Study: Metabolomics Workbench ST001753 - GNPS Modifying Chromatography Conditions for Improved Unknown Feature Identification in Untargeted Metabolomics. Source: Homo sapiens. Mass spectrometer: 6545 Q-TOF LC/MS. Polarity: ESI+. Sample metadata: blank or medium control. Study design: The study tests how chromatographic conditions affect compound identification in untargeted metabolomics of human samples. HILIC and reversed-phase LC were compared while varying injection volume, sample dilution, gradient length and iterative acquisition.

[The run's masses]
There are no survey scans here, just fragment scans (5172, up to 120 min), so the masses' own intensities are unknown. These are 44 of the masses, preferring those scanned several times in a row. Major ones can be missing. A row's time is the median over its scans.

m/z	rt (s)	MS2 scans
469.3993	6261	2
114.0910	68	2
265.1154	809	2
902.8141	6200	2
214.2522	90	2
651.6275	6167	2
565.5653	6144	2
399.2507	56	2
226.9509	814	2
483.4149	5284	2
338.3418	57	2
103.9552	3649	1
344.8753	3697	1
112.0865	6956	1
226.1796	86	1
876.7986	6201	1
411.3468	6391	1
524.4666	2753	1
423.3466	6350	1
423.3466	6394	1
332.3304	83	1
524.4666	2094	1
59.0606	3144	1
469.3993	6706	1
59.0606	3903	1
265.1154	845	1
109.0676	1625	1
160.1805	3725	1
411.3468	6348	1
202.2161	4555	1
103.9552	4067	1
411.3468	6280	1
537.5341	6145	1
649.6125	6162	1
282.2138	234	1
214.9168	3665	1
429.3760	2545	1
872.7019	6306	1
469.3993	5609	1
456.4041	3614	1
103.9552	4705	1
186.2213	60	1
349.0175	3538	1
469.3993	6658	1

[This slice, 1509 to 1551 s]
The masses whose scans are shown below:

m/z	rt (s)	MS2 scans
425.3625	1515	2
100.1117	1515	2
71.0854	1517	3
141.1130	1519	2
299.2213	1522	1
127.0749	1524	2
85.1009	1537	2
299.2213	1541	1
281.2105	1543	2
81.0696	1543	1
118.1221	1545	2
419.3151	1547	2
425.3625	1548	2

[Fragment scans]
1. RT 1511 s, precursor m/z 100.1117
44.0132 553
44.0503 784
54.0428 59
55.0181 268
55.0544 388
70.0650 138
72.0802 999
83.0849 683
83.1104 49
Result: The ion is C6H14N+.
Annotated peaks:
  44.0503 C2H6N+ (loss of C4H8)
  55.0544 C4H7+ (loss of C2H7N)
  70.0650 C4H8N+ (loss of C2H6)
  72.0802 C4H10N+ (loss of C2H4)
  83.0849 C6H11+ (loss of NH3)

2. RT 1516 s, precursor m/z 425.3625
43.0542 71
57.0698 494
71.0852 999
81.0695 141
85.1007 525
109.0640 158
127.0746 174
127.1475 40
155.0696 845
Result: Putatively DINCH (C26H48O4, [M+H]+): CC(C)CCCCCCOC(=O)C1CCCCC1C(=O)OCCCCCCC(C)C.
Annotated peaks:
  57.0698 C4H9+
  71.0852 C5H11+
  81.0695 C6H9+
  85.1007 C6H13+
  109.0640 C7H9O+
  127.0746 C7H11O2+
  127.1475 C9H19+
  155.0696 C8H11O3+

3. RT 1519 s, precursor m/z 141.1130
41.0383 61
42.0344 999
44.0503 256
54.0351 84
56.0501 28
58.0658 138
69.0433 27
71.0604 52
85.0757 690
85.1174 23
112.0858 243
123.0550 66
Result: [M+H]+ of Methenamine (C6H12N4); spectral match. C1N2CN3CN1CN(C2)C3.
Annotated peaks:
  42.0344 C2H4N+ (loss of C4H9N3)
  44.0503 C2H6N+ (loss of C4H7N3)
  58.0658 C3H8N+ (loss of C3H5N3)
  71.0604 C3H7N2+ (loss of C3H6N2)
  85.0757 C4H9N2+ (loss of C2H4N2)

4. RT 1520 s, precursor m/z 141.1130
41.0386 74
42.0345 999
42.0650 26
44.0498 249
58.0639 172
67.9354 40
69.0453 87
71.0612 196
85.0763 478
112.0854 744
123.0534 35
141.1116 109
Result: C6H12N4, seen as [M+H]+. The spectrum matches Methenamine, C1N2CN3CN1CN(C2)C3 (MSI level 2).
Annotated peaks:
  42.0345 C2H4N+ (loss of C4H9N3)
  44.0498 C2H6N+ (loss of C4H7N3)
  69.0453 C3H5N2+ (loss of C3H8N2)
  71.0612 C3H7N2+ (loss of C3H6N2)
  85.0763 C4H9N2+ (loss of C2H4N2)

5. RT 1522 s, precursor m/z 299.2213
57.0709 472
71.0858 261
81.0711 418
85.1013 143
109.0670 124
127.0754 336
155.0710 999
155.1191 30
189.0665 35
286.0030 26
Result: Likely formula C17H30O4 ([M+H]+, ion C17H31O4+).
Annotated peaks:
  57.0709 C4H9+
  71.0858 C5H11+
  85.1013 C6H13+
  127.0754 C7H11O2+
  155.0710 C8H11O3+
Ranked candidates for C17H30O4 [M+H]+:
  2-(7-methyloctoxycarbonyl)cyclohexane-1-carboxylic acid, CC(C)CCCCCCOC(=O)C1CCCCC1C(=O)O (in silico) (0.07)
  Mono-isononyl-cyclohexane-1,2-dicarboxylate, CCCCC(C)CCCOC(=O)C1CCCCC1C(=O)O (0.05)
  none of these (0.88)

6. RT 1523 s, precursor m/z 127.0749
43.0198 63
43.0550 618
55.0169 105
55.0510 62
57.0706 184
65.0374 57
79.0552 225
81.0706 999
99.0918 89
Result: The ion is C7H11O2+.
Annotated peaks:
  43.0550 C3H7+ (loss of C4H4O2)
  55.0169 C3H3O+ (loss of C4H8O)
  57.0706 C4H9+ (loss of C3H2O2)
  79.0552 C6H7+ (loss of CH4O2)
  81.0706 C6H9+ (loss of CH2O2)

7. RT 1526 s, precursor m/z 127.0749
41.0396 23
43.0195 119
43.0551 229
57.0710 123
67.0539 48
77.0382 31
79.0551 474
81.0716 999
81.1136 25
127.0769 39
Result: Likely formula C7H10O2 ([M+H]+, ion C7H11O2+).

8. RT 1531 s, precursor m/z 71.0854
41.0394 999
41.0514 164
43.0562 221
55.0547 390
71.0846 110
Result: Ion formula probably C5H11+. May be an in-source fragment.
Annotated peaks:
  41.0394 C3H5+ (loss of C2H6)
  55.0547 C4H7+ (loss of CH4)
  71.0846 C5H11+ precursor

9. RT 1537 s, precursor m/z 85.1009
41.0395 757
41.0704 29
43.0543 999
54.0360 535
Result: The ion is C6H13+.
Annotated peaks:
  41.0395 C3H5+ (loss of C3H8)
  43.0543 C3H7+ (loss of C3H6)

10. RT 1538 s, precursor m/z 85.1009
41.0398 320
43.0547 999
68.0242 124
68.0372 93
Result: The ion is C6H13+. This scan alone may not settle the call.
Annotated peaks:
  43.0547 C3H7+ (loss of C3H6)

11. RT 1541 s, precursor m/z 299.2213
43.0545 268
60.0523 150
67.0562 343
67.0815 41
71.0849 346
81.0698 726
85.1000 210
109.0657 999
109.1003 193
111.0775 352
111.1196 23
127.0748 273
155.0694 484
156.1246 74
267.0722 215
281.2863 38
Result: Likely formula C17H30O4 ([M+H]+, ion C17H31O4+).
Annotated peaks:
  43.0545 C3H7+
  71.0849 C5H11+
  81.0698 C6H9+
  109.0657 C7H9O+
  109.1003 C8H13+
  127.0748 C7H11O2+
  155.0694 C8H11O3+
Ranked candidates for C17H30O4 [M+H]+:
  2-(7-methyloctoxycarbonyl)cyclohexane-1-carboxylic acid, CC(C)CCCCCCOC(=O)C1CCCCC1C(=O)O (in silico) (0.07)
  Mono-isononyl-cyclohexane-1,2-dicarboxylate, CCCCC(C)CCCOC(=O)C1CCCCC1C(=O)O (0.05)
  none of these (0.88)

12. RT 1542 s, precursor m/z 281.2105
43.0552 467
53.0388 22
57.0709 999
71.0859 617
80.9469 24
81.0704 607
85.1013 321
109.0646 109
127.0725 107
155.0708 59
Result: The ion is C17H29O3+.
Annotated peaks:
  43.0552 C3H7+
  57.0709 C4H9+
  71.0859 C5H11+
  81.0704 C6H9+
  85.1013 C6H13+
  109.0646 C7H9O+
  155.0708 C8H11O3+

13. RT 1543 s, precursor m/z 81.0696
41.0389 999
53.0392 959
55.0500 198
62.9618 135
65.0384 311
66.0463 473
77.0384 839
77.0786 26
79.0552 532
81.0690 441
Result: Ion formula probably C6H9+. May be an in-source fragment.
Annotated peaks:
  41.0389 C3H5+ (loss of C3H4)
  53.0392 C4H5+ (loss of C2H4)
  65.0384 C5H5+ (loss of CH4)
  81.0690 C6H9+ precursor

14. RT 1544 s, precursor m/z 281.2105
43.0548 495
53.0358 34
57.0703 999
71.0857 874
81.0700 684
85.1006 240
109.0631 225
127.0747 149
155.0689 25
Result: The ion is C17H29O3+.
Annotated peaks:
  43.0548 C3H7+
  57.0703 C4H9+
  71.0857 C5H11+
  81.0700 C6H9+
  85.1006 C6H13+
  127.0747 C7H11O2+

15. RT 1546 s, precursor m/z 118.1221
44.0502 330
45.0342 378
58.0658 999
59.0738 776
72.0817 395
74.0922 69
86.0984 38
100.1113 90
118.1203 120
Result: C6H15NO, [M+H]+: N,N-Diethylethanolamine or an isomer (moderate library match). CCN(CC)CCO.
Annotated peaks:
  44.0502 C2H6N+ (loss of C4H10O)
  45.0342 C2H5O+ (loss of C4H11N)
  58.0658 C3H8N+ (loss of C3H8O)
  72.0817 C4H10N+ (loss of C2H6O)
  100.1113 C6H14N+ (loss of H2O)

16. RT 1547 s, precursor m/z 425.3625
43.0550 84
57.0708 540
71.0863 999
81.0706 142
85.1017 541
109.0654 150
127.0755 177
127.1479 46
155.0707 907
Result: Neutral formula C26H48O4 ([M+H]+); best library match DINCH, SMILES CC(C)CCCCCCOC(=O)C1CCCCC1C(=O)OCCCCCCC(C)C.
Annotated peaks:
  57.0708 C4H9+
  71.0863 C5H11+
  81.0706 C6H9+
  85.1017 C6H13+
  109.0654 C7H9O+
  127.0755 C7H11O2+
  127.1479 C9H19+
  155.0707 C8H11O3+

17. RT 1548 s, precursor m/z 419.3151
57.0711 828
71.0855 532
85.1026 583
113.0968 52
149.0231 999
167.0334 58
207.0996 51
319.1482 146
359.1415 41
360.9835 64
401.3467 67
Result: Small ions: 113.0968 C7H13O+, 71.0855 C5H11+, 57.0711 C4H9+.

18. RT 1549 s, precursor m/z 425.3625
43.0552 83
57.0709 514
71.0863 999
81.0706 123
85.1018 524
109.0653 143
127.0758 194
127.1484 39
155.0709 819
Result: Neutral formula C26H48O4 ([M+H]+); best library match DINCH, SMILES CC(C)CCCCCCOC(=O)C1CCCCC1C(=O)OCCCCCCC(C)C.
Annotated peaks:
  57.0709 C4H9+
  71.0863 C5H11+
  81.0706 C6H9+
  85.1018 C6H13+
  109.0653 C7H9O+
  127.0758 C7H11O2+
  127.1484 C9H19+
  155.0709 C8H11O3+

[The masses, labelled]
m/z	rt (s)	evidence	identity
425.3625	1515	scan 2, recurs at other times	putatively DINCH, C26H48O4 [M+H]+, usually a lab contaminant (perhaps background, or a peak's tail)
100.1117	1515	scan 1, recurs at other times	C6H14N+ (perhaps background, or a peak's tail)
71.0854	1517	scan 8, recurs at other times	tentatively C5H11+ (perhaps background, or a peak's tail)
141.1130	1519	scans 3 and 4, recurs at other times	putatively Methenamine, C6H12N4 [M+H]+, usually a lab contaminant (perhaps background, or a peak's tail)
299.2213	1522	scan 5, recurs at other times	probably C17H30O4 [M+H]+ (perhaps background, or a peak's tail)
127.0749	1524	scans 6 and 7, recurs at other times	probably C7H10O2 [M+H]+ (perhaps background, or a peak's tail)
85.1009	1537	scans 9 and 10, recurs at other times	C6H13+ (perhaps background, or a peak's tail)
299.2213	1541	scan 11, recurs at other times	probably C17H30O4 [M+H]+ (perhaps background, or a peak's tail)
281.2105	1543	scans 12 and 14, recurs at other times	C17H29O3+ (perhaps background, or a peak's tail)
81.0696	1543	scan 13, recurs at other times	tentatively C6H9+ (perhaps background, or a peak's tail)
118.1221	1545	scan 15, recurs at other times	tentatively N,N-Diethylethanolamine or an isomer, C6H15NO [M+H]+, usually a lab contaminant (perhaps background, or a peak's tail)
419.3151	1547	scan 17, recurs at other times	unassigned (perhaps background, or a peak's tail)
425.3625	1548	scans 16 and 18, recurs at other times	putatively DINCH, C26H48O4 [M+H]+, usually a lab contaminant (perhaps background, or a peak's tail)